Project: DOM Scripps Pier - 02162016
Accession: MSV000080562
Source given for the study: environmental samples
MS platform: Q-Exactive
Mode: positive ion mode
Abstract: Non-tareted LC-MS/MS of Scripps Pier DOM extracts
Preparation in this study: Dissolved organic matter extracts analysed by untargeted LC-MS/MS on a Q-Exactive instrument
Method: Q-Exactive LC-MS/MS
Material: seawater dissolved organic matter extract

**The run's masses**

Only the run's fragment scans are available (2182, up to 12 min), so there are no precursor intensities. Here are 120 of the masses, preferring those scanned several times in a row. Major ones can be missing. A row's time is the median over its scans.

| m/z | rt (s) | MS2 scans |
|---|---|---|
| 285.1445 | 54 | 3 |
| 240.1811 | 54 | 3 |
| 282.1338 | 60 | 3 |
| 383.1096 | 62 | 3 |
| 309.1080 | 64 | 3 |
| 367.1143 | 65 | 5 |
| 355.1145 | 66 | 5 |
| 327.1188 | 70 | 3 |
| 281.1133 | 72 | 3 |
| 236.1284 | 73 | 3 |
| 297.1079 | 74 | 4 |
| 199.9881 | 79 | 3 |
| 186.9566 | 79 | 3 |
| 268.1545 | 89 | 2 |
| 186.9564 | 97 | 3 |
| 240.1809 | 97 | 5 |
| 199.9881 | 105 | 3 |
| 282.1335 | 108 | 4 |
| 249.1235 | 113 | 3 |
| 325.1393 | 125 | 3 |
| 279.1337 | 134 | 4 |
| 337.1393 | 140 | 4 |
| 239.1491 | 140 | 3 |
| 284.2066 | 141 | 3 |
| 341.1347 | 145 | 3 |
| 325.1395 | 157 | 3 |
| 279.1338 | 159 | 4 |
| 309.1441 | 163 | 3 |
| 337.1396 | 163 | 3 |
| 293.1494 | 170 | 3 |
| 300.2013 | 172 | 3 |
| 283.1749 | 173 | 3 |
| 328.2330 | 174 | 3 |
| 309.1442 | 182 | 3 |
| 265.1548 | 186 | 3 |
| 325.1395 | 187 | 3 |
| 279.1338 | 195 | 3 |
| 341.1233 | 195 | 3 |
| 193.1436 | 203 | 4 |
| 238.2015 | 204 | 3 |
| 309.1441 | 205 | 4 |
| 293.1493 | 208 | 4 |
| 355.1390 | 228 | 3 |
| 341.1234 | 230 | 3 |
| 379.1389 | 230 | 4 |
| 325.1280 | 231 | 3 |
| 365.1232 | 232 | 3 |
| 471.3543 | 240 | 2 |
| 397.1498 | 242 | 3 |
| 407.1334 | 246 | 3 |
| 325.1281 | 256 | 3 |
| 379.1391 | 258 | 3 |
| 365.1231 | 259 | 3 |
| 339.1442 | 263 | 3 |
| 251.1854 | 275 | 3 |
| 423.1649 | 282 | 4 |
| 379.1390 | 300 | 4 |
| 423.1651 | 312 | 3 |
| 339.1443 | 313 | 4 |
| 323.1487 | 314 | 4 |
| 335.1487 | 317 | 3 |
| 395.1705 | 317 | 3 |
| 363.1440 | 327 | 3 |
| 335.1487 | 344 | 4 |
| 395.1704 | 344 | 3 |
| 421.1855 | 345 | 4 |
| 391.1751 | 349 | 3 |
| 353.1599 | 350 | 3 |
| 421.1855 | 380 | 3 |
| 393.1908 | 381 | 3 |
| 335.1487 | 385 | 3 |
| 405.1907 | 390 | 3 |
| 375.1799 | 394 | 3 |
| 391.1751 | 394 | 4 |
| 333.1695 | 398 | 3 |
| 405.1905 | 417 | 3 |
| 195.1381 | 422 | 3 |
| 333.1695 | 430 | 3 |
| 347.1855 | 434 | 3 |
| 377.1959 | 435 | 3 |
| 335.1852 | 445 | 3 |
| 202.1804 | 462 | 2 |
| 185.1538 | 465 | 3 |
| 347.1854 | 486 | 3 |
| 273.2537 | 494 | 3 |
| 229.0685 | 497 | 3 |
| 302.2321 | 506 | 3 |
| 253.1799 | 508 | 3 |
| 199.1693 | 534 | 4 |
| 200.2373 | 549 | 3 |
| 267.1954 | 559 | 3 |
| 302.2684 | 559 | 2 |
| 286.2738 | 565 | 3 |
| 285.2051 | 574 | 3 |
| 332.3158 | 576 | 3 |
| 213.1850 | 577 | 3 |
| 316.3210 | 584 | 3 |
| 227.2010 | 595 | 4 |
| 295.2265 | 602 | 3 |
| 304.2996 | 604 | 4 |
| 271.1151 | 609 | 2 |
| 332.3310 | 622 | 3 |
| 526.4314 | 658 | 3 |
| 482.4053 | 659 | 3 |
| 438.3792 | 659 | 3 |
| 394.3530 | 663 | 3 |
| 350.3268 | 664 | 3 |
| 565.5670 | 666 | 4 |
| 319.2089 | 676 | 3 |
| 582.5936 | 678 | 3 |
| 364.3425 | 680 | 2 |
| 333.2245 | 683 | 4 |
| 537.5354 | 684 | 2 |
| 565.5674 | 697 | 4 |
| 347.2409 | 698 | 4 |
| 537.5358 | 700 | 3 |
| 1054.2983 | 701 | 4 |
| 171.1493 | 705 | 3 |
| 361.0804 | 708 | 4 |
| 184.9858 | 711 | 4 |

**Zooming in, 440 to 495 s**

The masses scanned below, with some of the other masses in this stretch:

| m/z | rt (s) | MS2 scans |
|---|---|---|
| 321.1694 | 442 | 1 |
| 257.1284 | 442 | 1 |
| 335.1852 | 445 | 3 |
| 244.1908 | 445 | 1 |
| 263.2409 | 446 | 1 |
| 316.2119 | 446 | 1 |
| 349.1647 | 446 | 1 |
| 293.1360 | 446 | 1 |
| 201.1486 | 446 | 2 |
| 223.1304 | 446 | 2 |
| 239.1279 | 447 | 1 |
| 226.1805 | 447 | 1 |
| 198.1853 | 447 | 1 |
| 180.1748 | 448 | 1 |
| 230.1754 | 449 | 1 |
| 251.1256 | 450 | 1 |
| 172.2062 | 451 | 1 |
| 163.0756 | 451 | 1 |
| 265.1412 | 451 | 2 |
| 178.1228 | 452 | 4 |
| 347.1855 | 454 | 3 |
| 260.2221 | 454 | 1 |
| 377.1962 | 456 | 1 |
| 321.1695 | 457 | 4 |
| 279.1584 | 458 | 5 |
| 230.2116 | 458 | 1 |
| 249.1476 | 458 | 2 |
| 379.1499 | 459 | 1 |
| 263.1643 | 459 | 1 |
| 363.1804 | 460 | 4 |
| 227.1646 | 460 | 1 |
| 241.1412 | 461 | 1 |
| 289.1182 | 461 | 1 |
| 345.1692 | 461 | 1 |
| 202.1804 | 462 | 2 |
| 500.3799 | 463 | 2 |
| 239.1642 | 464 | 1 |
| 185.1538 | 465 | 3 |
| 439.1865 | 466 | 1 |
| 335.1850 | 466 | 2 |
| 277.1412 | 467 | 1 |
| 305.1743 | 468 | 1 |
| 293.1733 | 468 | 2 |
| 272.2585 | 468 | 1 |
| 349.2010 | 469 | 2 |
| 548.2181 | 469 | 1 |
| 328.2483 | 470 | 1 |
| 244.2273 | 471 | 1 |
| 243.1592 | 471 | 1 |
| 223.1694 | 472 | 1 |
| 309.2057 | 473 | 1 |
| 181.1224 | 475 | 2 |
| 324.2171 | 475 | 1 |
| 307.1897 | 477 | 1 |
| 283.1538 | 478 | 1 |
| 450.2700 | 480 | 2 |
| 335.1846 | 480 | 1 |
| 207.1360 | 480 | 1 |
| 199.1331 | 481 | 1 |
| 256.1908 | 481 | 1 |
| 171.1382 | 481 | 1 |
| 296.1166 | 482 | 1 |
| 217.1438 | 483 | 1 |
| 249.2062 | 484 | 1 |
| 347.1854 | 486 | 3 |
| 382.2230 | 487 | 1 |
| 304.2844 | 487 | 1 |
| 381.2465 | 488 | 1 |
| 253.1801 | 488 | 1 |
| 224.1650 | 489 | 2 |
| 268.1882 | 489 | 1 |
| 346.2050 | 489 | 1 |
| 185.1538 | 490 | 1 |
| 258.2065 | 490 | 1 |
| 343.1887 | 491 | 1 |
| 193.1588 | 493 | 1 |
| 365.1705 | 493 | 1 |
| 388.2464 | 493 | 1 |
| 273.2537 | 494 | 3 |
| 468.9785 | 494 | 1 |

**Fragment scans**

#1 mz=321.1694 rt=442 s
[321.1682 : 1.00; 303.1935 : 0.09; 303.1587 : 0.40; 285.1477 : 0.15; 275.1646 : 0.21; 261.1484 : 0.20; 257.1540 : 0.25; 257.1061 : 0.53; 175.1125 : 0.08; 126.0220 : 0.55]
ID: Neutral losses: H2O to 303.1587, CH2O2 to 275.1646, C2H4O2 to 261.1484, CH2O2 + H2O to 257.1540.

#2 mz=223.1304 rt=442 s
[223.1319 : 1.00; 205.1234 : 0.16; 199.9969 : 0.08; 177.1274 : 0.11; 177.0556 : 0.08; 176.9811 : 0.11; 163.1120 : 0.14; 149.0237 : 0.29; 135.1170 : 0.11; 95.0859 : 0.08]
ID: Ion formula C11H20NaO3+; adduct and structure open. Another ion of the same compound would help confirm this.

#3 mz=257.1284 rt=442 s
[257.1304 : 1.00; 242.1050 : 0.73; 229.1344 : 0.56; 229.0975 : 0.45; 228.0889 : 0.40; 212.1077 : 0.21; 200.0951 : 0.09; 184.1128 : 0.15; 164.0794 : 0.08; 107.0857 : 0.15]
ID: Neutral losses: CO to 229.1344, C2H4 to 229.0975, CH3NO to 212.1077. Candidate ion formulas, none certain: C15H17N2O2+ 0.86. If right, neutral C15H16N2O2, [M+H]+. Assuming C15H17N2O2+: fragment formulas: 229.1344 C14H17N2O+, 229.0975 C13H13N2O2+, 212.1077 C14H14NO+, 184.1128 C13H14N+, 107.0857 C8H11+.

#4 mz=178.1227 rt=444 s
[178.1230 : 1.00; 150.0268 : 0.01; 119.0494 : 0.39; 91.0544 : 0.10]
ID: Ion formula C11H16NO+; adduct and structure open.
Fragment ions:
  m/z 178.1230 C11H16NO+ precursor
  m/z 119.0494 C8H7O+ loss of C3H9N
  m/z 91.0544 C7H7+ loss of C4H9NO

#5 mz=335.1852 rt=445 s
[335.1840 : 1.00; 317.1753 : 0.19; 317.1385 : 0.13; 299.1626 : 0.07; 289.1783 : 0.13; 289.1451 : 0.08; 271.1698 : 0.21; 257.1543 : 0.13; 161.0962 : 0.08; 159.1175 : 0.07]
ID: Ion formula C19H27O5+; adduct and structure open.
Fragment ions:
  m/z 335.1840 C19H27O5+ precursor
  m/z 317.1753 C19H25O4+ loss of H2O
  m/z 271.1698 C18H23O2+ loss of CH2O2 + H2O
  m/z 257.1543 C17H21O2+ loss of C2H6O3
  m/z 161.0962 C11H13O+ loss of C8H14O4
  m/z 159.1175 C12H15+ loss of C7H12O5

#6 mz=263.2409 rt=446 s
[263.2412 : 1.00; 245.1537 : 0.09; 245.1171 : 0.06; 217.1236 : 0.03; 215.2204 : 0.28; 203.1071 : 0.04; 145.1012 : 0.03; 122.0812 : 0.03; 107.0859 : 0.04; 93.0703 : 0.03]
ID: Unassigned.

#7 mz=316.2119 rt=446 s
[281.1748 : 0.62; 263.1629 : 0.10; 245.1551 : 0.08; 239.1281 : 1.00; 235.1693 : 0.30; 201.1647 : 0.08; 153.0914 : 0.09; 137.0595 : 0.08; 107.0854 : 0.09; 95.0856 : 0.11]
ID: C16H30NO5+; most likely C16H26O5 as [M+NH4]+. No structure assigned.
Fragment ions:
  m/z 281.1748 C16H25O4+ loss of H2O + NH3
  m/z 239.1281 C13H19O4+
  m/z 235.1693 C15H23O2+
  m/z 201.1647 C15H21+
  m/z 153.0914 C9H13O2+ loss of C7H17NO3
  m/z 137.0595 C8H9O2+
  m/z 107.0854 C8H11+
  m/z 95.0856 C7H11+

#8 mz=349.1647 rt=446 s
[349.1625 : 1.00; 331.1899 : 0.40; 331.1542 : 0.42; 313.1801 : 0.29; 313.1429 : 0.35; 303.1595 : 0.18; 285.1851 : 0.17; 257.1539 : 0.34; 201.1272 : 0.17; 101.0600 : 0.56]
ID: Neutral losses: H2O to 331.1542, 2 H2O to 313.1429, CH2O2 to 303.1595. By mass alone: 101.0600 C5H9O2+.

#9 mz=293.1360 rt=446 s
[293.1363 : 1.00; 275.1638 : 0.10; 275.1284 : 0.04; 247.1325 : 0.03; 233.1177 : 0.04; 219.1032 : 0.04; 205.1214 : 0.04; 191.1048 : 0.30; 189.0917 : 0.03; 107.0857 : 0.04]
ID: Tentative composition C14H22NaO5+.
Fragment ions:
  m/z 293.1363 C14H22NaO5+ precursor
  m/z 233.1177 C14H17O3+
  m/z 191.1048 C10H16NaO2+ loss of C4H6O3
  m/z 189.0917 C12H13O2+
  m/z 107.0857 C8H11+ loss of C6H11NaO5

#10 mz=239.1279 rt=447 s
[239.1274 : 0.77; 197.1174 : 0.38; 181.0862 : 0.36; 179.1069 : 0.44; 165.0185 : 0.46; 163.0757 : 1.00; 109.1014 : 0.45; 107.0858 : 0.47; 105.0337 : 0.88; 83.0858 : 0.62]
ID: Ion formula C13H19O4+; adduct and structure open. Class: Benzene and substituted derivatives.
Fragment ions:
  m/z 239.1274 C13H19O4+ precursor
  m/z 197.1174 C11H17O3+ loss of C2H2O
  m/z 181.0862 C10H13O3+ loss of C3H6O
  m/z 179.1069 C11H15O2+ loss of C2H4O2
  m/z 163.0757 C10H11O2+ loss of C3H8O2
  m/z 109.1014 C8H13+ loss of C5H6O4
  m/z 107.0858 C8H11+ loss of C5H8O4
  m/z 105.0337 C7H5O+ loss of C6H14O3
  m/z 83.0858 C6H11+ loss of C7H8O4

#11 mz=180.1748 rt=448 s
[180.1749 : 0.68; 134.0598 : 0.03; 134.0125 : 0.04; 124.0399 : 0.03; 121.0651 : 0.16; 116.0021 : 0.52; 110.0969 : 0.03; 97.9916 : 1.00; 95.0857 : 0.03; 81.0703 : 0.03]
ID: Ion formula C12H22N+; adduct and structure open. A better scan would help confirm this. Some main peaks are unassigned, so the spectrum may be mixed.

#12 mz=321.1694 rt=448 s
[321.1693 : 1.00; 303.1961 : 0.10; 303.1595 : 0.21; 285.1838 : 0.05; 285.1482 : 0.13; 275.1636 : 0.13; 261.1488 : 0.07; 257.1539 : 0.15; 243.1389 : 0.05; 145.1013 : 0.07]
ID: C18H25O5+; most likely C18H24O5 as [M+H]+. No structure assigned.
Fragment ions:
  m/z 321.1693 C18H25O5+ precursor
  m/z 303.1595 C18H23O4+ loss of H2O
  m/z 285.1482 C18H21O3+ loss of 2 H2O
  m/z 275.1636 C17H23O3+ loss of CH2O2
  m/z 261.1488 C16H21O3+ loss of C2H4O2
  m/z 257.1539 C17H21O2+ loss of CH2O2 + H2O
  m/z 243.1389 C16H19O2+ loss of C2H6O3
  m/z 145.1013 C11H13+ loss of C7H12O5

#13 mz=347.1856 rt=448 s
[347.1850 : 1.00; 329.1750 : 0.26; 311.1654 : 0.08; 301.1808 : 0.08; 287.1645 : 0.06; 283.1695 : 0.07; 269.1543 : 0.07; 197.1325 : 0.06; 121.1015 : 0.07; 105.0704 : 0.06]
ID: Ion formula C20H27O5+; adduct and structure open.
Fragment ions:
  m/z 347.1850 C20H27O5+ precursor
  m/z 329.1750 C20H25O4+ loss of H2O
  m/z 311.1654 C20H23O3+ loss of 2 H2O
  m/z 301.1808 C19H25O3+ loss of CH2O2
  m/z 287.1645 C18H23O3+ loss of C2H4O2
  m/z 283.1695 C19H23O2+ loss of CH2O2 + H2O
  m/z 269.1543 C18H21O2+ loss of C2H6O3
  m/z 197.1325 C15H17+ loss of C5H10O5
  m/z 121.1015 C9H13+
  m/z 105.0704 C8H9+

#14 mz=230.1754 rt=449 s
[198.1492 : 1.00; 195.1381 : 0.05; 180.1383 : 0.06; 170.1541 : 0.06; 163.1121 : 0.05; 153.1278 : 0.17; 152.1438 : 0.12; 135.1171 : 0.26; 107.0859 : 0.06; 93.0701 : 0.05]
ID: C12H24NO3+; most likely C12H23NO3 as [M+H]+. No structure assigned.
Fragment ions:
  m/z 198.1492 C11H20NO2+ loss of CH4O
  m/z 195.1381 C12H19O2+ loss of H2O + NH3
  m/z 180.1383 C11H18NO+
  m/z 170.1541 C10H20NO+ loss of C2H4O2
  m/z 163.1121 C11H15O+
  m/z 153.1278 C10H17O+ loss of C2H7NO2
  m/z 152.1438 C10H18N+ loss of C2H6O3
  m/z 135.1171 C10H15+
  m/z 107.0859 C8H11+
  m/z 93.0701 C7H9+

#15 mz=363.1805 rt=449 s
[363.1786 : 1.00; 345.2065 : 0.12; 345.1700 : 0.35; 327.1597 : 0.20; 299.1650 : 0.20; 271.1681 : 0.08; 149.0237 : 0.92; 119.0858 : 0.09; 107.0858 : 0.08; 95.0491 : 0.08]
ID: C20H27O6+; most likely C20H26O6 as [M+H]+. No structure assigned.
Fragment ions:
  m/z 363.1786 C20H27O6+ precursor
  m/z 345.1700 C20H25O5+ loss of H2O
  m/z 327.1597 C20H23O4+ loss of 2 H2O
  m/z 299.1650 C19H23O3+ loss of CH2O2 + H2O
  m/z 149.0237 C8H5O3+
  m/z 119.0858 C9H11+
  m/z 107.0858 C8H11+
  m/z 95.0491 C6H7O+

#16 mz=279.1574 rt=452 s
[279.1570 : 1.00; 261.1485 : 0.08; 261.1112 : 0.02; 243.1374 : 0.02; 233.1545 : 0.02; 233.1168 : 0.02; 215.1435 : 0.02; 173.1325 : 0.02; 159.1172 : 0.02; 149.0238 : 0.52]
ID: Candidate ion formulas, none certain: C10H24N4O3P+ 0.33.

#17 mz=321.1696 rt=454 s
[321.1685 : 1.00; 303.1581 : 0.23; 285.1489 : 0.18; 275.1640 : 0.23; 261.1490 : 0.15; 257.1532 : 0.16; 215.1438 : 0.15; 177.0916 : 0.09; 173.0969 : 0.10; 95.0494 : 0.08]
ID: C18H25O5+; most likely C18H24O5 as [M+H]+. No structure assigned.
Fragment ions:
  m/z 321.1685 C18H25O5+ precursor
  m/z 285.1489 C18H21O3+ loss of 2 H2O
  m/z 275.1640 C17H23O3+ loss of CH2O2
  m/z 261.1490 C16H21O3+ loss of C2H4O2
  m/z 257.1532 C17H21O2+ loss of CH2O2 + H2O
  m/z 215.1438 C15H19O+ loss of C3H6O4
  m/z 177.0916 C11H13O2+ loss of C7H12O3
  m/z 173.0969 C12H13O+ loss of C6H12O4
  m/z 95.0494 C6H7O+

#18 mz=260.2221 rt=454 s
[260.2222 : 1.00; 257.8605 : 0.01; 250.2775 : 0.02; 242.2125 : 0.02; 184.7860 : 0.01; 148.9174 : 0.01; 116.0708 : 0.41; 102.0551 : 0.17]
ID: C14H30NO3+; most likely C14H29NO3 as [M+H]+. No structure assigned.
Fragment ions:
  m/z 260.2222 C14H30NO3+ precursor
  m/z 116.0708 C5H10NO2+ loss of C9H20O
  m/z 102.0551 C4H8NO2+ loss of C10H22O

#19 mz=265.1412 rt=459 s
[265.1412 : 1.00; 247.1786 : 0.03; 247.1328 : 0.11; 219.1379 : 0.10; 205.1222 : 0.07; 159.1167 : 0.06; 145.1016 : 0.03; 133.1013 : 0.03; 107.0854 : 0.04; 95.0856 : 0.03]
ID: By mass alone: 107.0854 C8H11+, 95.0856 C7H11+.

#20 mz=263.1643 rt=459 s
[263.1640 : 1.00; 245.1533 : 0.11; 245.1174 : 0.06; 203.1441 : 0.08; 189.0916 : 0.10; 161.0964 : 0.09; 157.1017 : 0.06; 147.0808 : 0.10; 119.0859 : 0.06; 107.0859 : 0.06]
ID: Ion formula C16H23O3+; adduct and structure open.
Fragment ions:
  m/z 263.1640 C16H23O3+ precursor
  m/z 245.1533 C16H21O2+ loss of H2O
  m/z 203.1441 C14H19O+ loss of C2H4O2
  m/z 189.0916 C12H13O2+ loss of C4H10O
  m/z 161.0964 C11H13O+ loss of C5H10O2
  m/z 157.1017 C12H13+ loss of C4H10O3
  m/z 147.0808 C10H11O+ loss of C6H12O2
  m/z 119.0859 C9H11+ loss of C7H12O3
  m/z 107.0859 C8H11+ loss of C8H12O3

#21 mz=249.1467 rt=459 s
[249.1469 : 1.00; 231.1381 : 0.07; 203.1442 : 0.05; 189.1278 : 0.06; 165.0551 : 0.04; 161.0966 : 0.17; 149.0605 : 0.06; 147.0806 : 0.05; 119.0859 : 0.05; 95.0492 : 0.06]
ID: C13H22NaO3+; most likely C13H22O3 as [M+Na]+. No structure assigned. Another ion of the same compound would help confirm this.
Fragment ions:
  m/z 249.1469 C13H22NaO3+ precursor
  m/z 189.1278 C13H17O+
  m/z 161.0966 C11H13O+
  m/z 147.0806 C10H11O+
  m/z 119.0859 C9H11+
  m/z 95.0492 C6H7O+ loss of C7H15NaO2

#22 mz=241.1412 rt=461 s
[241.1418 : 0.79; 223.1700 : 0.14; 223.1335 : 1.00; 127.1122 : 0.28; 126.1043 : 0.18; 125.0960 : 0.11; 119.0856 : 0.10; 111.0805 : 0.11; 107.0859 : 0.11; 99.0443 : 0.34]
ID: By mass alone: 127.1122 C8H15O+.

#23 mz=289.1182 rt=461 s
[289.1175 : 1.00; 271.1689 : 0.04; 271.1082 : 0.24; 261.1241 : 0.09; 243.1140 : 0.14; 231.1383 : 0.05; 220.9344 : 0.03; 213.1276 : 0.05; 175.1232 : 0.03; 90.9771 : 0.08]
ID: C15H17N2O4+; most likely C15H16N2O4 as [M+H]+. No structure assigned.
Candidates for C15H16N2O4 [M+H]+, with the chance of each:
  Apaziquone, Cn1c(C=CCO)c(CO)c2c1C(=O)C=C(N1CC1)C2=O: 38%
  Cc1cc2c(n1C)CCCc1c-2[nH]c(=O)c(C(=O)O)c1O: 3%
  other: 59%
Fragment ions:
  m/z 289.1175 C15H17N2O4+ precursor
  m/z 271.1082 C15H15N2O3+ loss of H2O
  m/z 261.1241 C14H17N2O3+ loss of CO
  m/z 243.1140 C14H15N2O2+ loss of CH2O2
  m/z 175.1232 C11H15N2+ loss of C4H2O4

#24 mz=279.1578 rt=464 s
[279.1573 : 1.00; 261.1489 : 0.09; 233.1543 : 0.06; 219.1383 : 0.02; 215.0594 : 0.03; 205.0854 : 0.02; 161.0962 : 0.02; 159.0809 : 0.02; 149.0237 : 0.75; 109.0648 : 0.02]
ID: Candidate ion formulas, none certain: C10H24N4O3P+ 0.44.

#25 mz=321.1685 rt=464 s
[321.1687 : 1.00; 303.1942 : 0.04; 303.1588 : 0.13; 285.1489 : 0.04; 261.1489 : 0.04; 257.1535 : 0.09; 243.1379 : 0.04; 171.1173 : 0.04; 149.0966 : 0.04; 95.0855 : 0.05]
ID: Neutral losses: H2O to 303.1588, CH2O2 + H2O to 257.1535. By mass alone: 171.1173 C13H15+, 149.0966 C10H13O+, 95.0855 C7H11+. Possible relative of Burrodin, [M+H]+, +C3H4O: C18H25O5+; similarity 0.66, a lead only.

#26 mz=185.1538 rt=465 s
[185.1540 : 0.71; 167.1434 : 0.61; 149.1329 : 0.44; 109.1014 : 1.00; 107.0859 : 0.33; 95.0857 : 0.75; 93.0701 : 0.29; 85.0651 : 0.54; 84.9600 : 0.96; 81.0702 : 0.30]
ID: C11H21O2+; most likely C11H20O2 as [M+H]+. No structure assigned.
Fragment ions:
  m/z 185.1540 C11H21O2+ precursor
  m/z 167.1434 C11H19O+ loss of H2O
  m/z 149.1329 C11H17+ loss of 2 H2O
  m/z 109.1014 C8H13+ loss of C3H8O2
  m/z 107.0859 C8H11+
  m/z 95.0857 C7H11+ loss of C4H10O2
  m/z 93.0701 C7H9+
  m/z 85.0651 C5H9O+ loss of C6H12O
  m/z 81.0702 C6H9+ loss of C5H12O2

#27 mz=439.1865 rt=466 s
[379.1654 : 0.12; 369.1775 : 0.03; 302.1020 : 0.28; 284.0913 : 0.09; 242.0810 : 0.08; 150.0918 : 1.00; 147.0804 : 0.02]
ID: Ion formula C24H27N2O6+; adduct and structure open.
Fragment ions:
  m/z 379.1654 C22H23N2O4+ loss of C2H4O2
  m/z 302.1020 C16H16NO5+ loss of C8H11NO
  m/z 284.0913 C16H14NO4+ loss of C8H13NO2
  m/z 242.0810 C14H12NO3+ loss of C10H15NO3
  m/z 150.0918 C9H12NO+

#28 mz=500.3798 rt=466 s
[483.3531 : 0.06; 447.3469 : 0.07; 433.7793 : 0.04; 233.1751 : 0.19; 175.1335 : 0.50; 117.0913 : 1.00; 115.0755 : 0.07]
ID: [M+NH4]+ of C24H50O9, probably PPG (8), CC(O)COC(C)COC(C)COC(C)COC(C)COC(C)COC(C)COC(C)CO.
Candidates for C24H50O9 [M+NH4]+, with the chance of each:
  PPG (8), CC(O)COC(C)COC(C)COC(C)COC(C)COC(C)COC(C)COC(C)CO: 76%
  OCCCOCCCOCCCOCCCOCCCOCCCOCCCOCCCO: 5%
  CC(O)COC(C)COC(C)COC(C)COCC(C)OCC(C)OCC(C)OCC(C)O: 4%
  other: 15%
Fragment ions:
  m/z 483.3531 C24H51O9+ loss of NH3
  m/z 233.1751 C12H25O4+
  m/z 175.1335 C9H19O3+
  m/z 117.0913 C6H13O2+
  m/z 115.0755 C6H11O2+

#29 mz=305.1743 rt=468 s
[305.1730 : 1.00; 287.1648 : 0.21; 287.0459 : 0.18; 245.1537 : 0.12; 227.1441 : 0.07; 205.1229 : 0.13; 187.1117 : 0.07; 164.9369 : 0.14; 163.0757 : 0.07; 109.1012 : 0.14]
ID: Neutral losses: H2O to 287.1648, C2H4O2 to 245.1537. By mass alone: 109.1012 C8H13+.

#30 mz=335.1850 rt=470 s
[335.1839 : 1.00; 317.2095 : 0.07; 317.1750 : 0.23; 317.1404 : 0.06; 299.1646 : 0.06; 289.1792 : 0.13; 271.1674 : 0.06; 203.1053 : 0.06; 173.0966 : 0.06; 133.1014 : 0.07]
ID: Tentative composition C19H27O5+.
Fragment ions:
  m/z 335.1839 C19H27O5+ precursor
  m/z 317.1750 C19H25O4+ loss of H2O
  m/z 299.1646 C19H23O3+ loss of 2 H2O
  m/z 289.1792 C18H25O3+ loss of CH2O2
  m/z 173.0966 C12H13O+ loss of C7H14O4
  m/z 133.1014 C10H13+

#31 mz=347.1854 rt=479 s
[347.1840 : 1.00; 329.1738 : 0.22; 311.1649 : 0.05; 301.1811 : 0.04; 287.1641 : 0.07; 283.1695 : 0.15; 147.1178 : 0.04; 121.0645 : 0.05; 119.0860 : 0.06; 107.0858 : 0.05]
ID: Ion formula C20H27O5+; adduct and structure open.
Fragment ions:
  m/z 347.1840 C20H27O5+ precursor
  m/z 311.1649 C20H23O3+ loss of 2 H2O
  m/z 301.1811 C19H25O3+ loss of CH2O2
  m/z 287.1641 C18H23O3+ loss of C2H4O2
  m/z 283.1695 C19H23O2+ loss of CH2O2 + H2O
  m/z 147.1178 C11H15+
  m/z 121.0645 C8H9O+
  m/z 119.0860 C9H11+
  m/z 107.0858 C8H11+

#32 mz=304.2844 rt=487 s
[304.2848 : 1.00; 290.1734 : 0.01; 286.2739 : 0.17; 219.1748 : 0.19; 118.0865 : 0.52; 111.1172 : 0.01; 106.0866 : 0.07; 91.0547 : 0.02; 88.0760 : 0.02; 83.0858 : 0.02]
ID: C17H38NO3+; most likely C17H37NO3 as [M+H]+. No structure assigned.
Candidates for C17H37NO3 [M+H]+, with the chance of each:
  CCCCCCCCCCC(O)CCN(CCO)CCO (in silico): 15%
  CCCCCCCCCCCC(O)CN(CCO)CCO (in silico): 7%
  other: 78%
Fragment ions:
  m/z 304.2848 C17H38NO3+ precursor
  m/z 286.2739 C17H36NO2+ loss of H2O
  m/z 118.0865 C5H12NO2+ loss of C12H26O
  m/z 106.0866 C4H12NO2+ loss of C13H26O
  m/z 88.0760 C4H10NO+

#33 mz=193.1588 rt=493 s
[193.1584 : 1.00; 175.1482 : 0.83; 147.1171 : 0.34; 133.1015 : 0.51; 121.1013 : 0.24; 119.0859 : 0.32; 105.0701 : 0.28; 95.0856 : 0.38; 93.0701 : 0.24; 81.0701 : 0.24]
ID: Ion formula C13H21O+; adduct and structure open. May be an in-source fragment.
Fragment ions:
  m/z 193.1584 C13H21O+ precursor
  m/z 175.1482 C13H19+ loss of H2O
  m/z 147.1171 C11H15+ loss of C2H6O
  m/z 133.1015 C10H13+ loss of C3H8O
  m/z 121.1013 C9H13+ loss of C4H8O
  m/z 119.0859 C9H11+ loss of C4H10O
  m/z 105.0701 C8H9+ loss of C5H12O
  m/z 95.0856 C7H11+ loss of C6H10O
  m/z 93.0701 C7H9+ loss of C6H12O
  m/z 81.0701 C6H9+ loss of C7H12O

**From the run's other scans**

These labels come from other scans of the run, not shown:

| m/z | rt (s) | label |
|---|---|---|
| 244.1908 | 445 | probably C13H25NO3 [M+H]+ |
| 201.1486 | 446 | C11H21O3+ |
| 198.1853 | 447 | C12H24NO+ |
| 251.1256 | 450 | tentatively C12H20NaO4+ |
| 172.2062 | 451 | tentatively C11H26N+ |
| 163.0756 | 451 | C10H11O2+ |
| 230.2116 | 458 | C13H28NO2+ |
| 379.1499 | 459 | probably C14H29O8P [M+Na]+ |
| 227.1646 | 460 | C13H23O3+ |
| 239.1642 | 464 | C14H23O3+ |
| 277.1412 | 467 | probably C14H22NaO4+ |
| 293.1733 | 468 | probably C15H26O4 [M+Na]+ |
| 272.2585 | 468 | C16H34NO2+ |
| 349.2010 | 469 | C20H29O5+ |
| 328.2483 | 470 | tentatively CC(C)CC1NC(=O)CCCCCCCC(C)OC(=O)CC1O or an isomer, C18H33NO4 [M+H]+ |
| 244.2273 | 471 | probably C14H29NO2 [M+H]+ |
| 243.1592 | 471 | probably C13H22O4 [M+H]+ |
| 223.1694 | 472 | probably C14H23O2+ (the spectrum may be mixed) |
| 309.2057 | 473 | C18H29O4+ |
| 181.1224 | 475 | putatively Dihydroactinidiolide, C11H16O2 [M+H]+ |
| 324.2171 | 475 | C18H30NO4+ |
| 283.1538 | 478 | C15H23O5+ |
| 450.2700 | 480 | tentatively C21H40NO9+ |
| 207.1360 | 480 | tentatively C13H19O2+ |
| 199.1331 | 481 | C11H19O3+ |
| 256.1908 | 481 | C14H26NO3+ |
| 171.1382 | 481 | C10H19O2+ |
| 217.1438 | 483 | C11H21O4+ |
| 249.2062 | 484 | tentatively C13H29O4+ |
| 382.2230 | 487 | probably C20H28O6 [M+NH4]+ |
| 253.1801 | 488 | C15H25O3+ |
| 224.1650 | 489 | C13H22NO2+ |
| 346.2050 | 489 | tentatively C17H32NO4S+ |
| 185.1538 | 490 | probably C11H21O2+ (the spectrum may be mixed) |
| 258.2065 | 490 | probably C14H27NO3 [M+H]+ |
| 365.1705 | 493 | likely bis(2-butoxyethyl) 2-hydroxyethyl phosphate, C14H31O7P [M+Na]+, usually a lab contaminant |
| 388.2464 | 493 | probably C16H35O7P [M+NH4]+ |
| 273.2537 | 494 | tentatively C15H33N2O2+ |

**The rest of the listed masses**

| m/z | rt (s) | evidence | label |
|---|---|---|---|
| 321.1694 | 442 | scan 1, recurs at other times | unassigned (perhaps background, or a peak's tail) |
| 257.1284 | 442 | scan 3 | unassigned |
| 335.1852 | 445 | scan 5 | C19H27O5+ |
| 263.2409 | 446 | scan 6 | unassigned |
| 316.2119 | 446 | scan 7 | probably C16H26O5 [M+NH4]+ |
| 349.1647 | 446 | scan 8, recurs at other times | unassigned (perhaps background, or a peak's tail) |
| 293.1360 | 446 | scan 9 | tentatively C14H22NaO5+ |
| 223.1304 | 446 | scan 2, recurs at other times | probably C11H20NaO3+ (perhaps background, or a peak's tail) |
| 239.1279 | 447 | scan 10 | C13H19O4+ |
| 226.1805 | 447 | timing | probably [M+H-H2O]+ of the molecule that gives 244.1908 (C13H25NO3) |
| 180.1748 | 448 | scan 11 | probably C12H22N+ (the spectrum may be mixed) |
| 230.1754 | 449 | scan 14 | probably C12H23NO3 [M+H]+ |
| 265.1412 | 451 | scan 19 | unassigned |
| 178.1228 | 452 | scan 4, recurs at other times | C11H16NO+ (perhaps background, or a peak's tail) |
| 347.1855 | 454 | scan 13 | C20H27O5+ |
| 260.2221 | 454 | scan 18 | probably C14H29NO3 [M+H]+ |
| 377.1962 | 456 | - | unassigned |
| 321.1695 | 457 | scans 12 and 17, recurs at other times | probably C18H24O5 [M+H]+ (perhaps background, or a peak's tail) |
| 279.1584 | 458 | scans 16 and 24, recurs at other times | unassigned (perhaps background, or a peak's tail) |
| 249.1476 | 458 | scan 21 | probably C13H22O3 [M+Na]+ |
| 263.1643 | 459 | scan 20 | C16H23O3+ |
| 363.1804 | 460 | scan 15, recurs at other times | probably C20H26O6 [M+H]+ (perhaps background, or a peak's tail) |
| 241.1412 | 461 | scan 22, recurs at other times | unassigned (perhaps background, or a peak's tail) |
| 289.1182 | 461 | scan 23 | probably C15H16N2O4 [M+H]+ |
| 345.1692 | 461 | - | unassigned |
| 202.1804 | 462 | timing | probably [M+NH4]+ of the molecule that gives 185.1538 (C11H20O2) |
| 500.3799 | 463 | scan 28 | likely PPG (8), C24H50O9 [M+NH4]+, usually a lab contaminant |
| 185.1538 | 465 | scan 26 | probably C11H20O2 [M+H]+ |
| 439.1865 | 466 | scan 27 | C24H27N2O6+ |
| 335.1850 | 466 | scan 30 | tentatively C19H27O5+ |
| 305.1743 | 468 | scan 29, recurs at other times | unassigned (perhaps background, or a peak's tail) |
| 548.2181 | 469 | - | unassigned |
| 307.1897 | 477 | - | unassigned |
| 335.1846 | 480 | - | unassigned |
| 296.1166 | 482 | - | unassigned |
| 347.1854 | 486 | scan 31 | C20H27O5+ |
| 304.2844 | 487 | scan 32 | probably C17H37NO3 [M+H]+ |
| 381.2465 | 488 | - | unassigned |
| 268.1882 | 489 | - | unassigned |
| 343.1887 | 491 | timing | probably [M+H]+ of the molecule that gives 365.1705 (likely bis(2-butoxyethyl) 2-hydroxyethyl phosphate), usually a lab contaminant |
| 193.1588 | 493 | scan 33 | C13H21O+ |
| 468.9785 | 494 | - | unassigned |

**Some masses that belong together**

- At 445 s, 2 masses probably come from one molecule, C13H25NO3: 244.1908 [M+H]+ and 226.1805 [M+H-H2O]+.
- At 465 s, 2 masses probably come from one molecule, C11H20O2: 185.1538 [M+H]+ and 202.1804 [M+NH4]+.
- At 493 s, 2 masses probably come from one molecule, likely bis(2-butoxyethyl) 2-hydroxyethyl phosphate (C14H31O7P), usually a lab contaminant: 365.1705 [M+Na]+ and 343.1887 [M+H]+.